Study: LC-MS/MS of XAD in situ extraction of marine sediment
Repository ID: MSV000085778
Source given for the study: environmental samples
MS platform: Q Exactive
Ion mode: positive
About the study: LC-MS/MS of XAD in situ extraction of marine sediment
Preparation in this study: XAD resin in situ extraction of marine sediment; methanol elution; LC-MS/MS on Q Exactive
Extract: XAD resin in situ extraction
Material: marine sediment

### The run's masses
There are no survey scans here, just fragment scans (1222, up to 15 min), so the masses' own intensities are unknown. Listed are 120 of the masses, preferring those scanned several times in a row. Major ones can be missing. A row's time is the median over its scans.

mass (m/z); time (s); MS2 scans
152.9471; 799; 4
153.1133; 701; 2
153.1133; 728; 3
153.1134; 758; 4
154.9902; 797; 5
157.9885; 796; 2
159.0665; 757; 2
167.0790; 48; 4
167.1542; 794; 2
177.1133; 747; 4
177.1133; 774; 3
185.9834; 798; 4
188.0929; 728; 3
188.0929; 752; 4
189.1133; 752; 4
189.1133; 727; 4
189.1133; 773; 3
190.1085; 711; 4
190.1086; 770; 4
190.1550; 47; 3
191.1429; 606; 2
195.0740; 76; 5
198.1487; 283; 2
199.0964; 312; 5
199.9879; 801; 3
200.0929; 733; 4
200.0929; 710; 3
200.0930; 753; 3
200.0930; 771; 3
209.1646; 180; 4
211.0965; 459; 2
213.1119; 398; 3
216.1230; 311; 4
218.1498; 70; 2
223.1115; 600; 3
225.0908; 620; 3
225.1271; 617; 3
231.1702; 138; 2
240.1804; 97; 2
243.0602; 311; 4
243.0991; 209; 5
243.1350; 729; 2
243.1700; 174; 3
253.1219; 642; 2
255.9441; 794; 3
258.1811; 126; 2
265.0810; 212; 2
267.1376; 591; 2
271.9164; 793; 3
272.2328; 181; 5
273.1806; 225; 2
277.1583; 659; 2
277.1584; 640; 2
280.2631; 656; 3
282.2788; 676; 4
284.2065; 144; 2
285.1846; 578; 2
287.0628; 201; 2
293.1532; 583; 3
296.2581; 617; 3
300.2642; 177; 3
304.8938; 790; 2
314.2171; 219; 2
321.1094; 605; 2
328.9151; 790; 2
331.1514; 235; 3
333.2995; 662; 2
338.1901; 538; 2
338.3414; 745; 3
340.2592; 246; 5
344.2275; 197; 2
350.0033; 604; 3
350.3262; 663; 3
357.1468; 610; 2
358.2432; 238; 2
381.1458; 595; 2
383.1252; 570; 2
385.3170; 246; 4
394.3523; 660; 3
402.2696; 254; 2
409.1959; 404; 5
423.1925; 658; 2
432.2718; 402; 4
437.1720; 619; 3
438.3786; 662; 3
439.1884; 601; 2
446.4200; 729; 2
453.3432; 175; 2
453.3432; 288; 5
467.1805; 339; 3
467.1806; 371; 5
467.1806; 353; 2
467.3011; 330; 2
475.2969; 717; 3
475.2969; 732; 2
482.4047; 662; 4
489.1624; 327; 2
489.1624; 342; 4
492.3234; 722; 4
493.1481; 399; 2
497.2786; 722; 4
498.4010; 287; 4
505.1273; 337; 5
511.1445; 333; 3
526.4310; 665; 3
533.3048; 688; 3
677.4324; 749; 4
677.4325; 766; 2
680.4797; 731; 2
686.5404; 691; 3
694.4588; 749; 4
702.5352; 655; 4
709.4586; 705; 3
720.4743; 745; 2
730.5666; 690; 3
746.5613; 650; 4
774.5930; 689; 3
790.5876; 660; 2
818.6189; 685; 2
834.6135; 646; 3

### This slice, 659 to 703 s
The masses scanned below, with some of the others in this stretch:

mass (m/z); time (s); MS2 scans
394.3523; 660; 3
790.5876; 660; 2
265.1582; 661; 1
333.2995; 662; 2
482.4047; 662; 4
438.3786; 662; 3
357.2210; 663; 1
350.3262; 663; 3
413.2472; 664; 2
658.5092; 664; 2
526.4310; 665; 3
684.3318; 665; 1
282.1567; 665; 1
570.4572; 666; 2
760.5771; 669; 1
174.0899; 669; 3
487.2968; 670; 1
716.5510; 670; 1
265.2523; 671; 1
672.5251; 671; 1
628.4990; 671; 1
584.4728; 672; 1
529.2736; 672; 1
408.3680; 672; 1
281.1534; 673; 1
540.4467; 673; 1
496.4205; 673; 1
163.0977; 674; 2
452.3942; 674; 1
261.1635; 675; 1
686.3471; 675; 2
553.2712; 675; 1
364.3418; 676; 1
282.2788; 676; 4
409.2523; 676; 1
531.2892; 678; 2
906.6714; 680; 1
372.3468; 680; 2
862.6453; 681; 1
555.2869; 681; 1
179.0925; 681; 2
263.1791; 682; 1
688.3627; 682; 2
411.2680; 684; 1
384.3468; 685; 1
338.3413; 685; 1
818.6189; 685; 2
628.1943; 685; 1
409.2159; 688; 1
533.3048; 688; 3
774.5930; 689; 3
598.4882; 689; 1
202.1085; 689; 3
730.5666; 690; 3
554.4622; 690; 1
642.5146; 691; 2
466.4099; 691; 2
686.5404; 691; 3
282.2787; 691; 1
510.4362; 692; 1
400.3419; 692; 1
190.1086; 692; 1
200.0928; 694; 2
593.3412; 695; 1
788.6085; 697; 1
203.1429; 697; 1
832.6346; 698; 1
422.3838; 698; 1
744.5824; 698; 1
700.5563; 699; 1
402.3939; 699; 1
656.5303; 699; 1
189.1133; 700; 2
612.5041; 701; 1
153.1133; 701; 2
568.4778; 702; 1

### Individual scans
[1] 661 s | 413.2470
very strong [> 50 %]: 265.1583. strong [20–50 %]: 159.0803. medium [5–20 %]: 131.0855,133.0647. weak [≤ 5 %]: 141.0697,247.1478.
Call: By mass alone: 133.0647 C9H9O+, 131.0855 C10H11+.

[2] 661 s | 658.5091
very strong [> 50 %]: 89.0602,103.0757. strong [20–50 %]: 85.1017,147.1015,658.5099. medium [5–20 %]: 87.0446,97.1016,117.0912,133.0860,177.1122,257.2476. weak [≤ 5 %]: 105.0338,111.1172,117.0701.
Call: C33H72NO11+; most likely C33H68O11 as [M+NH4]+. No structure assigned. Class: Organooxygen compounds.
Possible structures for C33H68O11 [M+NH4]+ (probability): CCCCCCCCCCCCOCCOCCOCCOCCOCCOCCOCCOCCOCCOCCOC (0.50) | CCCCCCCCCCCCOCCOCCCOCCOCCOCCOCCOCCOCCOCCOCCO (0.07) | CCCCCCCCCCCCOCCOCCOCCOCCOCCOCCOCCOCCOCCOCCCO (0.03) | not listed (0.40)
Peak formulas, by exact mass: 85.1017 C6H13+ | 87.0446 C4H7O2+ | 89.0602 C4H9O2+ | 97.1016 C7H13+ | 103.0757 C5H11O2+ | 111.1172 C8H15+ | 117.0701 C9H9+ | 117.0912 C6H13O2+ | 133.0860 C6H13O3+ | 147.1015 C7H15O3+ | 177.1122 C8H17O4+ | 257.2476 C16H33O2+ | 658.5099 C33H72NO11+ (precursor)

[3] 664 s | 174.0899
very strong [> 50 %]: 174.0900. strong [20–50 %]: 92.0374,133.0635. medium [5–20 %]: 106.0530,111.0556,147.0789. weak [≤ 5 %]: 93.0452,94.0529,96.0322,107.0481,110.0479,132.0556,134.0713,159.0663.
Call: Neutral losses: HCN to 147.0789. By mass alone: 134.0713 C7H8N3+, 132.0556 C7H6N3+.

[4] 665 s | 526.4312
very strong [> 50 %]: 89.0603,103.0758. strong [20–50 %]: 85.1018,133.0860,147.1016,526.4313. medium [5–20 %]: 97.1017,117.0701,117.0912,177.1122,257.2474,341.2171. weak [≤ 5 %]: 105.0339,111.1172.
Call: C27H60NO8+; most likely C27H56O8 as [M+NH4]+. No structure assigned. Class: Organooxygen compounds.
Possible structures for C27H56O8 [M+NH4]+ (probability): CCCCCCCCCCCCOCCOCCOCCOCCOCCOCCOCCOC (0.43) | not listed (0.57)
Peak formulas, by exact mass: 85.1018 C6H13+ | 97.1017 C7H13+ | 103.0758 C5H11O2+ | 105.0339 C7H5O+ | 111.1172 C8H15+ | 117.0701 C9H9+ | 117.0912 C6H13O2+ | 147.1016 C7H15O3+ | 257.2474 C16H33O2+ | 341.2171 C15H33O8+ | 526.4313 C27H60NO8+ (precursor)

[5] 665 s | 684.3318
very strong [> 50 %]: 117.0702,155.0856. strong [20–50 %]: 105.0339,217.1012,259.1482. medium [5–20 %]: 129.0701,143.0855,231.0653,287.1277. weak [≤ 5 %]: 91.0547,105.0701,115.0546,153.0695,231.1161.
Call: By mass alone: 155.0856 C12H11+, 143.0855 C11H11+, 129.0701 C10H9+, 117.0702 C9H9+.

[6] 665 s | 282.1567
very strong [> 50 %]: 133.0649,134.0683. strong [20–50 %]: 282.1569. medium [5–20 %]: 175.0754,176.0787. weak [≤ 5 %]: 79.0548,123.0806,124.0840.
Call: The ion is C19H21O2+. What was isolated is the M+1 isotope of that ion.

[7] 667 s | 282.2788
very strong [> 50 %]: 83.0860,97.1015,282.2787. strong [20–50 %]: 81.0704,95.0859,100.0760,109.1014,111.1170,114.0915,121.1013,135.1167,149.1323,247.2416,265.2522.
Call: A weak lead: FA 18:1 amide, C18H35NO, [M+H]+.
Peak formulas, by exact mass: 81.0704 C6H9+ | 83.0860 C6H11+ | 95.0859 C7H11+ | 97.1015 C7H13+ | 100.0760 C5H10NO+ | 109.1014 C8H13+ | 111.1170 C8H15+ | 114.0915 C6H12NO+ | 121.1013 C9H13+ | 135.1167 C10H15+ | 149.1323 C11H17+ | 282.2787 C18H36NO+ (precursor)

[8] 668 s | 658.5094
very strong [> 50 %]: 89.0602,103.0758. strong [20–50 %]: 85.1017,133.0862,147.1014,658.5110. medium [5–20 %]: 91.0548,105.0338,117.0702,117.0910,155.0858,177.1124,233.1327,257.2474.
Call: Tentatively CCCCCCCCCCCCOCCOCCOCCOCCOCCOCCOCCOCCOCCOCCOC or a related isomer (C33H68O11, [M+NH4]+). Class: Organooxygen compounds.
Peak formulas, by exact mass: 85.1017 C6H13+ | 89.0602 C4H9O2+ | 91.0548 C7H7+ | 103.0758 C5H11O2+ | 105.0338 C7H5O+ | 117.0702 C9H9+ | 117.0910 C6H13O2+ | 133.0862 C6H13O3+ | 147.1014 C7H15O3+ | 155.0858 C12H11+ | 177.1124 C8H17O4+ | 233.1327 C18H17+ | 257.2474 C16H33O2+ | 658.5110 C33H72NO11+ (precursor)

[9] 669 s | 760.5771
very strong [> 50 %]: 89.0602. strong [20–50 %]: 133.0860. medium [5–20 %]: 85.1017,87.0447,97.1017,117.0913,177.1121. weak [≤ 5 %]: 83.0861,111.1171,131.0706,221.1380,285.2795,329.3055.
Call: C38H82NO13+; most likely C38H78O13 as [M+NH4]+. No structure assigned. Class: Organooxygen compounds.
Peak formulas, by exact mass: 85.1017 C6H13+ | 87.0447 C4H7O2+ | 89.0602 C4H9O2+ | 97.1017 C7H13+ | 117.0913 C6H13O2+ | 133.0860 C6H13O3+ | 177.1121 C8H17O4+

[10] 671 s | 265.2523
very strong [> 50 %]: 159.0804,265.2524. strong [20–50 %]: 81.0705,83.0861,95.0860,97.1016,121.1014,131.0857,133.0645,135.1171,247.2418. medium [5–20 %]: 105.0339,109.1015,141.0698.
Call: The ion is C18H33O+. Class: Fatty Acyls.
Peak formulas, by exact mass: 81.0705 C6H9+ | 83.0861 C6H11+ | 95.0860 C7H11+ | 97.1016 C7H13+ | 109.1015 C8H13+ | 121.1014 C9H13+ | 135.1171 C10H15+ | 247.2418 C18H31+ loss of H2O | 265.2524 C18H33O+ (precursor)

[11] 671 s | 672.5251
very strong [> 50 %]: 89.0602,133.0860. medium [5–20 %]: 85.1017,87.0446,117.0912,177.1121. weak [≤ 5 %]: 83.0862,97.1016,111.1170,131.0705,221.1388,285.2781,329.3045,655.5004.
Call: C34H74NO11+; most likely C34H70O11 as [M+NH4]+. No structure assigned. Class: Organooxygen compounds.
Possible structures for C34H70O11 [M+NH4]+ (probability): CCCCCCCCCCCCCCOCCOCCOCCOCCOCCOCCOCCOCCOCCOCCO (0.28) | CCCCCCCCCCCCC(C)OCCOCCOCCOCCOCCOCCOCCOCCOCCOCCO (in silico) (0.05) | not listed (0.67)
Peak formulas, by exact mass: 85.1017 C6H13+ | 87.0446 C4H7O2+ | 89.0602 C4H9O2+ | 97.1016 C7H13+ | 117.0912 C6H13O2+ | 133.0860 C6H13O3+ | 177.1121 C8H17O4+

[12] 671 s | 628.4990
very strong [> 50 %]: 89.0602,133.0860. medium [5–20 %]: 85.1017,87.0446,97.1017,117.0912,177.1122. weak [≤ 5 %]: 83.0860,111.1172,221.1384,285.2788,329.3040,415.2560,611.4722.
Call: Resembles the [M+NH4]+ spectrum of Polidocanol (CCCCCCCCCCCCOCCOCCOCCOCCOCCOCCOCCOCCOCCO, m/z 600.4681); the precursor differs by +C2H4. Formula C32H66O10, [M+NH4]+. Reads as C2H4 more (chain two carbons longer, or two methyls). The link is tentative.
Peak formulas, by exact mass: 83.0860 C6H11+ | 85.1017 C6H13+ | 87.0446 C4H7O2+ | 89.0602 C4H9O2+ | 97.1017 C7H13+ | 111.1172 C8H15+ | 117.0912 C6H13O2+ | 133.0860 C6H13O3+ | 177.1122 C8H17O4+ | 221.1384 C10H21O5+ | 285.2788 C18H37O2+ | 415.2560 C18H39O10+

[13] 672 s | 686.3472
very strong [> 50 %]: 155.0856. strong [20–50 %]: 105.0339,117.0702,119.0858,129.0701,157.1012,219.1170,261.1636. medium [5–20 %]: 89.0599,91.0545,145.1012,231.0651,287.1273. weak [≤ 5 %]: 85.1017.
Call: By mass alone: 157.1012 C12H13+, 155.0856 C12H11+, 145.1012 C11H13+, 129.0701 C10H9+, 119.0858 C9H11+, 117.0702 C9H9+, 91.0545 C7H7+, 89.0599 C4H9O2+.

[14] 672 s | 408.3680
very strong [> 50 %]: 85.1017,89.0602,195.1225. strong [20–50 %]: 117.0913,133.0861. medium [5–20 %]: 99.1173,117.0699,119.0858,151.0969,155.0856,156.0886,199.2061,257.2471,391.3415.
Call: C22H50NO5+; most likely C22H46O5 as [M+NH4]+. No structure assigned. Class: Organooxygen compounds.
Possible structures for C22H46O5 [M+NH4]+ (probability): CCCCCCCCCCOCC(C)OCC(C)OCC(C)OCC(C)O (0.25) | 2-[2-[2-(2-tetradecoxyethoxy)ethoxy]ethoxy]ethanol, CCCCCCCCCCCCCCOCCOCCOCCOCCO (0.14) | 1-[2-[2-[2-(2-butoxyethoxy)ethoxy]ethoxy]ethoxy]decane, CCCCCCCCCCOCCOCCOCCOCCOCCCC (0.10) | not listed (0.51)
Peak formulas, by exact mass: 85.1017 C6H13+ | 99.1173 C7H15+ | 117.0699 C9H9+ | 117.0913 C6H13O2+ | 119.0858 C9H11+ | 151.0969 C6H15O4+ | 195.1225 C8H19O5+ | 199.2061 C13H27O+

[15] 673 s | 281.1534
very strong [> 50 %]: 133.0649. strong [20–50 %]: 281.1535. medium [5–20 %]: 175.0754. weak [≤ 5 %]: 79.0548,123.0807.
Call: C19H21O2+; most likely C19H20O2 as [M+H]+. No structure assigned.
Peak formulas, by exact mass: 133.0649 C9H9O+ | 175.0754 C11H11O2+ | 281.1535 C19H21O2+ (precursor)

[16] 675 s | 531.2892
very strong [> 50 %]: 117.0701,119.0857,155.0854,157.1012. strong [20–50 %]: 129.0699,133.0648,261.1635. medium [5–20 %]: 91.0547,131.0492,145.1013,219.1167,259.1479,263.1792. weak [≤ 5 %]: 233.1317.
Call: By mass alone: 145.1013 C11H13+, 133.0648 C9H9O+, 131.0492 C9H7O+, 129.0699 C10H9+, 119.0857 C9H11+, 117.0701 C9H9+, 91.0547 C7H7+.

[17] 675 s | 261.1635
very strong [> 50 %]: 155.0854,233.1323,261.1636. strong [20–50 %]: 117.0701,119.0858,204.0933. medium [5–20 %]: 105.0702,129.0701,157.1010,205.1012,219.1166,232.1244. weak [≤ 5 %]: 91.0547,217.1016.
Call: The ion is C20H21+.
Peak formulas, by exact mass: 91.0547 C7H7+ | 105.0702 C8H9+ | 117.0701 C9H9+ | 119.0858 C9H11+ | 129.0701 C10H9+ | 155.0854 C12H11+ | 157.1010 C12H13+ | 204.0933 C16H12+• | 205.1012 C16H13+ loss of C4H8 | 219.1166 C17H15+ loss of C3H6 | 232.1244 C18H16+• | 233.1323 C18H17+ loss of C2H4 | 261.1636 C20H21+ (precursor)

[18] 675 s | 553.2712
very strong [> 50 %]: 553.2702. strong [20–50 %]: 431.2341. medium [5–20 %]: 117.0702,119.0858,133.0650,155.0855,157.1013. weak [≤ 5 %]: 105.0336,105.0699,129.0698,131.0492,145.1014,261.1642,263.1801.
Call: By mass alone: 157.1013 C12H13+, 145.1014 C11H13+, 131.0492 C9H7O+, 129.0698 C10H9+, 119.0858 C9H11+, 117.0702 C9H9+, 105.0699 C8H9+, 105.0336 C7H5O+.

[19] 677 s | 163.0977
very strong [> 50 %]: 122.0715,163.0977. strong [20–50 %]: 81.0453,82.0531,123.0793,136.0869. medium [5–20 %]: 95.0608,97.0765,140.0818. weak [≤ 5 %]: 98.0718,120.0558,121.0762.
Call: The ion is C8H11N4+.
Peak formulas, by exact mass: 81.0453 C4H5N2+ loss of C4H6N2 | 95.0608 C5H7N2+ loss of C3H4N2 | 97.0765 C5H9N2+ loss of C3H2N2 | 121.0762 C7H9N2+ loss of CH2N2 | 122.0715 C6H8N3+ loss of C2H3N | 123.0793 C6H9N3+• | 136.0869 C7H10N3+ loss of HCN | 163.0977 C8H11N4+ (precursor)

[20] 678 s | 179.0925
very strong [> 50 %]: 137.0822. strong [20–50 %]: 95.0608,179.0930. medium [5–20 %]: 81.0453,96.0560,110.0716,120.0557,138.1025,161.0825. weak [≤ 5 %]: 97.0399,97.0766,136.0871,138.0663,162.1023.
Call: The ion is C8H11N4O+.
Peak formulas, by exact mass: 81.0453 C4H5N2+ loss of C4H6N2O | 95.0608 C5H7N2+ loss of C3H4N2O | 96.0560 C4H6N3+ loss of C4H5NO | 97.0766 C5H9N2+ loss of C3H2N2O | 110.0716 C5H8N3+ loss of C3H3NO | 120.0557 C6H6N3+ loss of C2H5NO | 136.0871 C7H10N3+ loss of HNCO | 137.0822 C6H9N4+ loss of C2H2O | 138.0663 C6H8N3O+ loss of C2H3N | 161.0825 C8H9N4+ loss of H2O | 179.0930 C8H11N4O+ (precursor)

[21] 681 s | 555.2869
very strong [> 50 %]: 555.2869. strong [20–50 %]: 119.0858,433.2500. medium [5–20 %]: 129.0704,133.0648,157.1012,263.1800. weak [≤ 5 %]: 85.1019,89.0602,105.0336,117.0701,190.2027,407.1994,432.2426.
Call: By mass alone: 157.1012 C12H13+, 133.0648 C9H9O+, 129.0704 C10H9+, 119.0858 C9H11+, 89.0602 C4H9O2+, 85.1019 C6H13+.

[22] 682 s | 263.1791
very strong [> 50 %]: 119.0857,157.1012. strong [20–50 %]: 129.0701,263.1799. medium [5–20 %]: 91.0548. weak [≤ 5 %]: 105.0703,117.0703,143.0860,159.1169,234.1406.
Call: Level 4: C20H23+.
Peak formulas, by exact mass: 91.0548 C7H7+ | 119.0857 C9H11+ | 129.0701 C10H9+ | 157.1012 C12H13+ | 263.1799 C20H23+ (precursor)

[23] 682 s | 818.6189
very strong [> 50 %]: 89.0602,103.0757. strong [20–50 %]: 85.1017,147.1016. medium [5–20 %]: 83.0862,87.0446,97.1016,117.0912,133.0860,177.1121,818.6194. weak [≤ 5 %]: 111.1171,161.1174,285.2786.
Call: C41H88NO14+; most likely C41H84O14 as [M+NH4]+. No structure assigned. Class: Organooxygen compounds.
Possible structures for C41H84O14 [M+NH4]+ (probability): CCCCCCCCCCCCCCOCCOCCOCCOCCOCCOCCOCCOCCOCCOCCOCCOCCOCCOC (in silico) (0.13) | not listed (0.87)
Peak formulas, by exact mass: 83.0862 C6H11+ | 85.1017 C6H13+ | 87.0446 C4H7O2+ | 89.0602 C4H9O2+ | 97.1016 C7H13+ | 103.0757 C5H11O2+ | 117.0912 C6H13O2+ | 133.0860 C6H13O3+ | 147.1016 C7H15O3+ | 177.1121 C8H17O4+ | 818.6194 C41H88NO14+ (precursor)

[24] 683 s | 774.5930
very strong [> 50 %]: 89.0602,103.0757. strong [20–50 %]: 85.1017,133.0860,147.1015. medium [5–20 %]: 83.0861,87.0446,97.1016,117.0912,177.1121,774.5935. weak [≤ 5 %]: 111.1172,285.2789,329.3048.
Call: C39H84NO13+; most likely C39H80O13 as [M+NH4]+. No structure assigned. Class: Organooxygen compounds.
Possible structures for C39H80O13 [M+NH4]+ (probability): CCCCCCCCCCCCCCOCCOCCOCCOCCOCCOCCOCCOCCOCCOCCOCCOCCOC (in silico) (0.13) | not listed (0.87)
Peak formulas, by exact mass: 83.0861 C6H11+ | 85.1017 C6H13+ | 87.0446 C4H7O2+ | 89.0602 C4H9O2+ | 97.1016 C7H13+ | 103.0757 C5H11O2+ | 111.1172 C8H15+ | 117.0912 C6H13O2+ | 133.0860 C6H13O3+ | 147.1015 C7H15O3+ | 177.1121 C8H17O4+ | 285.2789 C18H37O2+ | 774.5935 C39H84NO13+ (precursor)

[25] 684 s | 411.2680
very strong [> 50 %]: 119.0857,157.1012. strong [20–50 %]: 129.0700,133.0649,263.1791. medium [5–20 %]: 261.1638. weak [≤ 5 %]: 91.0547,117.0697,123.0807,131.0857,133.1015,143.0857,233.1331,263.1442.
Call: Ranked ion formulas (unconfirmed): C30H35O+ 0.60. If C30H35O+: fragments: 263.1442 C19H19O+, 261.1638 C20H21+, 157.1012 C12H13+, 133.0649 C9H9O+, 131.0857 C10H11+, 129.0700 C10H9+, 119.0857 C9H11+.

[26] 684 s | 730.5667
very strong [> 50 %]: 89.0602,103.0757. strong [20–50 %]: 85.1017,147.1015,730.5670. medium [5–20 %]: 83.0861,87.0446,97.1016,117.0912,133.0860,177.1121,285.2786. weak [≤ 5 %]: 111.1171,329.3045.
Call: C37H80NO12+; most likely C37H76O12 as [M+NH4]+. No structure assigned. Class: Organooxygen compounds.
Possible structures for C37H76O12 [M+NH4]+ (probability): CCCCCCCCCCCCCCOCCOCCOCCOCCOCCOCCOCCOCCOCCOCCOCCOC (in silico) (0.19) | CCCCCCCCCCCCCCCOCCOCCOCCOCCOCCOCCOCCOCCOCCOCCOCCO (0.05) | not listed (0.76)
Peak formulas, by exact mass: 83.0861 C6H11+ | 85.1017 C6H13+ | 87.0446 C4H7O2+ | 89.0602 C4H9O2+ | 97.1016 C7H13+ | 103.0757 C5H11O2+ | 111.1171 C8H15+ | 117.0912 C6H13O2+ | 133.0860 C6H13O3+ | 147.1015 C7H15O3+ | 177.1121 C8H17O4+ | 730.5670 C37H80NO12+ (precursor)

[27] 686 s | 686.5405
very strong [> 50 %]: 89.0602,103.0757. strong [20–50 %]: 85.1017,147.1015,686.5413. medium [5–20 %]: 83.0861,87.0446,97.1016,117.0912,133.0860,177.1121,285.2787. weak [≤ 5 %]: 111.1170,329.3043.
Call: C35H76NO11+; most likely C35H72O11 as [M+NH4]+. No structure assigned. Class: Organooxygen compounds.
Possible structures for C35H72O11 [M+NH4]+ (probability): CCCCCCCCCCCCCCOCCOCCOCCOCCOCCOCCOCCOCCOCCOCCOC (in silico) (0.11) | not listed (0.89)
Peak formulas, by exact mass: 83.0861 C6H11+ | 85.1017 C6H13+ | 87.0446 C4H7O2+ | 89.0602 C4H9O2+ | 97.1016 C7H13+ | 103.0757 C5H11O2+ | 117.0912 C6H13O2+ | 133.0860 C6H13O3+ | 147.1015 C7H15O3+ | 177.1121 C8H17O4+ | 285.2787 C18H37O2+ | 686.5413 C35H76NO11+ (precursor)

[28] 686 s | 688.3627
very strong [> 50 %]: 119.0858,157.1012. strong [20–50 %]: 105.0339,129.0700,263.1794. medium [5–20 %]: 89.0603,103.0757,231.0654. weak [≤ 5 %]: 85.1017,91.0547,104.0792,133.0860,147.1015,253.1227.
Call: Ranked ion formulas (unconfirmed): C44H50NO6+ 0.55. If right, neutral C44H49NO6, [M+H]+. If C44H50NO6+: fragments: 263.1794 C20H23+, 253.1227 C17H17O2+, 231.0654 C13H11O4+, 157.1012 C12H13+, 147.1015 C7H15O3+, 129.0700 C10H9+, 119.0858 C9H11+, 105.0339 C7H5O+, 103.0757 C5H11O2+, 85.1017 C6H13+.

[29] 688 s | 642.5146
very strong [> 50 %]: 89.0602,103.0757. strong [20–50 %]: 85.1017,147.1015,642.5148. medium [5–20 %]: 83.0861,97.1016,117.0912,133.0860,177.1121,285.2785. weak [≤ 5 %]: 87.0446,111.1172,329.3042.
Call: C33H72NO10+; most likely C33H68O10 as [M+NH4]+. No structure assigned. Class: Organooxygen compounds.
Possible structures for C33H68O10 [M+NH4]+ (probability): CCCCCCCCCCCCCCOCCOCCOCCOCCOCCOCCOCCOCCOCCOC (in silico) (0.13) | not listed (0.87)
Peak formulas, by exact mass: 83.0861 C6H11+ | 85.1017 C6H13+ | 87.0446 C4H7O2+ | 89.0602 C4H9O2+ | 97.1016 C7H13+ | 103.0757 C5H11O2+ | 111.1172 C8H15+ | 117.0912 C6H13O2+ | 133.0860 C6H13O3+ | 147.1015 C7H15O3+ | 177.1121 C8H17O4+ | 642.5148 C33H72NO10+ (precursor)

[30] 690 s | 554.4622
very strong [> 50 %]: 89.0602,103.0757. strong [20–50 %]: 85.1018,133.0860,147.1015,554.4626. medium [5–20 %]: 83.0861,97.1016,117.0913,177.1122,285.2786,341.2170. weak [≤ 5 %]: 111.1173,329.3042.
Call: C29H64NO8+; most likely C29H60O8 as [M+NH4]+. No structure assigned. Class: Organooxygen compounds.
Possible structures for C29H60O8 [M+NH4]+ (probability): CCCCCCCCCCCCCCOCCOCCOCCOCCOCCOCCOCCOC (in silico) (0.19) | CCCCCCCCCCCCCCOCC(C)OCCOCCOCCOCCOCCOCCO (0.04) | not listed (0.77)
Peak formulas, by exact mass: 83.0861 C6H11+ | 85.1018 C6H13+ | 97.1016 C7H13+ | 103.0757 C5H11O2+ | 111.1173 C8H15+ | 117.0913 C6H13O2+ | 147.1015 C7H15O3+ | 341.2170 C15H33O8+ | 554.4626 C29H64NO8+ (precursor)

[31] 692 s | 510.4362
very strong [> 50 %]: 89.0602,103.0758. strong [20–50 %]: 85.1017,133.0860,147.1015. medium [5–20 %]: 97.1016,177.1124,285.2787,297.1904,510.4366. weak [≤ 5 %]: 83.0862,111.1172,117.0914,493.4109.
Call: C27H60NO7+; most likely C27H56O7 as [M+NH4]+. No structure assigned. Class: Organooxygen compounds.
Possible structures for C27H56O7 [M+NH4]+ (probability): CCCCCCCCCCCCCCOCCOCCOCCOCCOCCOCCOC (in silico) (0.18) | not listed (0.82)
Peak formulas, by exact mass: 85.1017 C6H13+ | 97.1016 C7H13+ | 103.0758 C5H11O2+ | 111.1172 C8H15+ | 117.0914 C6H13O2+ | 147.1015 C7H15O3+ | 493.4109 C27H57O7+ loss of NH3 | 510.4366 C27H60NO7+ (precursor)

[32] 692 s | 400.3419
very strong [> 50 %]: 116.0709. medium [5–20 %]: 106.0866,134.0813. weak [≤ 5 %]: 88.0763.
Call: The ion is C23H46NO4+.
Peak formulas, by exact mass: 106.0866 C4H12NO2+ | 116.0709 C5H10NO2+ | 134.0813 C5H12NO3+

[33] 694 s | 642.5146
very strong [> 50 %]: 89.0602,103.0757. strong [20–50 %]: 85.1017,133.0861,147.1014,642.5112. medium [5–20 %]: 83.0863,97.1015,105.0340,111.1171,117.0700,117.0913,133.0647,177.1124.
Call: C33H72NO10+; most likely C33H68O10 as [M+NH4]+. No structure assigned. Class: Organooxygen compounds.
Possible structures for C33H68O10 [M+NH4]+ (probability): CCCCCCCCCCCCCCOCCOCCOCCOCCOCCOCCOCCOCCOCCOC (in silico) (0.13) | not listed (0.87)
Peak formulas, by exact mass: 83.0863 C6H11+ | 85.1017 C6H13+ | 89.0602 C4H9O2+ | 97.1015 C7H13+ | 103.0757 C5H11O2+ | 105.0340 C7H5O+ | 111.1171 C8H15+ | 117.0700 C9H9+ | 117.0913 C6H13O2+ | 133.0647 C9H9O+ | 133.0861 C6H13O3+ | 147.1014 C7H15O3+ | 177.1124 C8H17O4+ | 642.5112 C33H72NO10+ (precursor)

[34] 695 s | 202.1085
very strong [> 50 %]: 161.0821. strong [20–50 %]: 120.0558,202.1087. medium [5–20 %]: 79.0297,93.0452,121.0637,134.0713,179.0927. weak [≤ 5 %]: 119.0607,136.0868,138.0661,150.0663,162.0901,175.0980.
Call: The ion is C10H12N5+.
Peak formulas, by exact mass: 79.0297 C4H3N2+ | 93.0452 C5H5N2+ | 120.0558 C6H6N3+ loss of C4H6N2 | 134.0713 C7H8N3+ loss of C3H4N2 | 161.0821 C8H9N4+ loss of C2H3N | 175.0980 C9H11N4+ loss of HCN | 202.1087 C10H12N5+ (precursor)

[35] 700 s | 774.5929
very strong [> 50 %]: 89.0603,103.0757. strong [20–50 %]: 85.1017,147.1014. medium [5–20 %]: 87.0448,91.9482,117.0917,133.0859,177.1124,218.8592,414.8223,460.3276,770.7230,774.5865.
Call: C39H84NO13+; most likely C39H80O13 as [M+NH4]+. No structure assigned. Class: Organooxygen compounds.
Possible structures for C39H80O13 [M+NH4]+ (probability): CCCCCCCCCCCCCCOCCOCCOCCOCCOCCOCCOCCOCCOCCOCCOCCOCCOC (in silico) (0.13) | not listed (0.87)
Peak formulas, by exact mass: 85.1017 C6H13+ | 87.0448 C4H7O2+ | 89.0603 C4H9O2+ | 103.0757 C5H11O2+ | 117.0917 C6H13O2+ | 133.0859 C6H13O3+ | 147.1014 C7H15O3+ | 177.1124 C8H17O4+

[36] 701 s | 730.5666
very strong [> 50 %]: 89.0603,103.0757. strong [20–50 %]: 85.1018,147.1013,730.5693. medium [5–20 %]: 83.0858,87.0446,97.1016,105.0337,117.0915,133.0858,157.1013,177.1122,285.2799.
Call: C37H80NO12+; most likely C37H76O12 as [M+NH4]+. No structure assigned. Class: Organooxygen compounds.
Possible structures for C37H76O12 [M+NH4]+ (probability): CCCCCCCCCCCCCCOCCOCCOCCOCCOCCOCCOCCOCCOCCOCCOCCOC (in silico) (0.13) | not listed (0.87)
Peak formulas, by exact mass: 83.0858 C6H11+ | 85.1018 C6H13+ | 87.0446 C4H7O2+ | 89.0603 C4H9O2+ | 97.1016 C7H13+ | 103.0757 C5H11O2+ | 105.0337 C7H5O+ | 117.0915 C6H13O2+ | 133.0858 C6H13O3+ | 147.1013 C7H15O3+ | 157.1013 C12H13+ | 177.1122 C8H17O4+ | 285.2799 C18H37O2+ | 730.5693 C37H80NO12+ (precursor)

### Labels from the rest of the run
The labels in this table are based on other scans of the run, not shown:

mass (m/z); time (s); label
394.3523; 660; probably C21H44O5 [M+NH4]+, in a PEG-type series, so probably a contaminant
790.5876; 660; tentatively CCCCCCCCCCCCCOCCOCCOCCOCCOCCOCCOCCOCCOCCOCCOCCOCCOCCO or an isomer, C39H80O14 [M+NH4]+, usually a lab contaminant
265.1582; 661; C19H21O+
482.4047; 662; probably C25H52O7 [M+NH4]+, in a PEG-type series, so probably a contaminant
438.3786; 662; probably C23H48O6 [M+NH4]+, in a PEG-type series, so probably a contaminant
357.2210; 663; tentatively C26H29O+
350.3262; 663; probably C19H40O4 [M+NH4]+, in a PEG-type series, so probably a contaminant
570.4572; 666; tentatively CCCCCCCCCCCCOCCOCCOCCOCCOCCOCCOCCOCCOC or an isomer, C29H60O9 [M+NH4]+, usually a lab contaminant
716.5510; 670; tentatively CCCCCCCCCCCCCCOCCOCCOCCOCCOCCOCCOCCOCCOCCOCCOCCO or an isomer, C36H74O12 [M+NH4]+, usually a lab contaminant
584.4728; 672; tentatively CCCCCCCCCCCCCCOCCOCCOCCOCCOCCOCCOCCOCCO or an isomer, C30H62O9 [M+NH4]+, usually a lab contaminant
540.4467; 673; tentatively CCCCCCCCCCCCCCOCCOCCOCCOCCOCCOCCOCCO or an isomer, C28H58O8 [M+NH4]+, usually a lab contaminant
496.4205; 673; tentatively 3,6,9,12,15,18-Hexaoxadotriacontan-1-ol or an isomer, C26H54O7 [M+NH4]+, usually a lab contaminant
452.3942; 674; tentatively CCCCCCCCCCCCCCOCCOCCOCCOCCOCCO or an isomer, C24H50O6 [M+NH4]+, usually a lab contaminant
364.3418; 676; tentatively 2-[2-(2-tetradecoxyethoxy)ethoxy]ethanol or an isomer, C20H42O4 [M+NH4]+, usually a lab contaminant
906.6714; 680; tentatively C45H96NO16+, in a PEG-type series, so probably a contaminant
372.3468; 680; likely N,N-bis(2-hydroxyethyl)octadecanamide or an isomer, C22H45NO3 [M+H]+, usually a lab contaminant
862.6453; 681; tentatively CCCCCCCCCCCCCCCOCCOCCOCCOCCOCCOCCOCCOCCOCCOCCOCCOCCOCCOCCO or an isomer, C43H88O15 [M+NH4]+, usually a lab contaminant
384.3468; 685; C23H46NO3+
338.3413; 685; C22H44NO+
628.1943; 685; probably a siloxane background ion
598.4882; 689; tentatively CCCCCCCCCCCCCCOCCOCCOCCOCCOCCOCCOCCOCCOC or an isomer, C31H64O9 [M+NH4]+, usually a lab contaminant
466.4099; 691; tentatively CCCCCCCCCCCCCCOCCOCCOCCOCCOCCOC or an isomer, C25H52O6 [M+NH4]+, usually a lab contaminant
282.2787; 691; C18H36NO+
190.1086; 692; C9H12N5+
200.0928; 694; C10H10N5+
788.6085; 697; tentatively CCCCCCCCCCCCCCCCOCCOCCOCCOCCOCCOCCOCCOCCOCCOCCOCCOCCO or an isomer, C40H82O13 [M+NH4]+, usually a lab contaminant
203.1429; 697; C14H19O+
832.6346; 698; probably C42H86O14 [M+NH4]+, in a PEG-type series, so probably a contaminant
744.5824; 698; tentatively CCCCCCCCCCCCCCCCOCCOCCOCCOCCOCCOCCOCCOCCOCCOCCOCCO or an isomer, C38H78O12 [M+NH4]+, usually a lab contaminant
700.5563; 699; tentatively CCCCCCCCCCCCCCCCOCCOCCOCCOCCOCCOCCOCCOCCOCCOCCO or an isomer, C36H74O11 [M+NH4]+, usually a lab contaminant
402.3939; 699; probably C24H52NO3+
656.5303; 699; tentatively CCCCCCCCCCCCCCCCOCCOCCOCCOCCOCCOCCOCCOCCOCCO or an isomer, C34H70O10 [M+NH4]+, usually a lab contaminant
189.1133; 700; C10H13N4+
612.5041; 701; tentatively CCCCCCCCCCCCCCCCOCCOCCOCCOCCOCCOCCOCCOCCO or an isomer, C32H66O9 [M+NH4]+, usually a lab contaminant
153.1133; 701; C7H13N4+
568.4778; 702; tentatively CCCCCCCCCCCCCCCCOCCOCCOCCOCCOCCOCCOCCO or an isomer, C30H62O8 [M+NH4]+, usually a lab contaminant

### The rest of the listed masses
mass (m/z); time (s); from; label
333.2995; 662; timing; probably [M+H]+ of the molecule that gives 350.3262 (C19H40O4), in a PEG-type series, so probably a contaminant
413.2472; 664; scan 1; unlabelled
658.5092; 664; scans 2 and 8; tentatively CCCCCCCCCCCCOCCOCCOCCOCCOCCOCCOCCOCCOCCOCCOC or an isomer, C33H68O11 [M+NH4]+, usually a lab contaminant
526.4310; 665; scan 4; probably C27H56O8 [M+NH4]+, in a PEG-type series, so probably a contaminant
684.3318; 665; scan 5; unlabelled
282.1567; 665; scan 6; perhaps an isotope peak of C19H21O2+
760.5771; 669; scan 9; probably C38H78O13 [M+NH4]+, in a PEG-type series, so probably a contaminant
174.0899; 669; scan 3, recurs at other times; unlabelled (perhaps background, or a peak's tail)
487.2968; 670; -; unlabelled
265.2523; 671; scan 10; C18H33O+
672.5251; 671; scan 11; probably C34H70O11 [M+NH4]+, in a PEG-type series, so probably a contaminant
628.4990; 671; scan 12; probably C32H66O10 [M+NH4]+, in a PEG-type series, so probably a contaminant
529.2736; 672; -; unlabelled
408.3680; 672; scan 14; probably C22H46O5 [M+NH4]+, in a PEG-type series, so probably a contaminant
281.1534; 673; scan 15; probably C19H20O2 [M+H]+
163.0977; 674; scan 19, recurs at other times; C8H11N4+ (perhaps background, or a peak's tail)
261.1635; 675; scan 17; C20H21+
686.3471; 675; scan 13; unlabelled
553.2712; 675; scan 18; unlabelled
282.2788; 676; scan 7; tentatively FA 18:1 amide, C18H35NO [M+H]+, usually a lab contaminant
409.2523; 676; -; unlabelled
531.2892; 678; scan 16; unlabelled
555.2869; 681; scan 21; unlabelled
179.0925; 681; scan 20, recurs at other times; C8H11N4O+ (perhaps background, or a peak's tail)
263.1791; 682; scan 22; C20H23+
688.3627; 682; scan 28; unlabelled
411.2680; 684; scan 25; unlabelled
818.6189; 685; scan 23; probably C41H84O14 [M+NH4]+, in a PEG-type series, so probably a contaminant
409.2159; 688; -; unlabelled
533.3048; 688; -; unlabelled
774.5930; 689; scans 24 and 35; probably C39H80O13 [M+NH4]+, in a PEG-type series, so probably a contaminant
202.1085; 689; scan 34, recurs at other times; C10H12N5+ (perhaps background, or a peak's tail)
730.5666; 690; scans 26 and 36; probably C37H76O12 [M+NH4]+, in a PEG-type series, so probably a contaminant
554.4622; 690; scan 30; probably C29H60O8 [M+NH4]+, in a PEG-type series, so probably a contaminant
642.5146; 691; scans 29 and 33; probably C33H68O10 [M+NH4]+, in a PEG-type series, so probably a contaminant
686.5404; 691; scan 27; probably C35H72O11 [M+NH4]+, in a PEG-type series, so probably a contaminant
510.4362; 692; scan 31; probably C27H56O7 [M+NH4]+, in a PEG-type series, so probably a contaminant
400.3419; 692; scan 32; C23H46NO4+
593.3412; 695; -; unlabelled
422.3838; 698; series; probably a PEG-type polymer or detergent, one of a series 44.026 Da apart in neutral mass

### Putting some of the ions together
- At 663 s, 2 masses probably come from one molecule, C19H40O4, in a PEG-type series, so probably a contaminant: 350.3262 [M+NH4]+ and 333.2995 [M+H]+.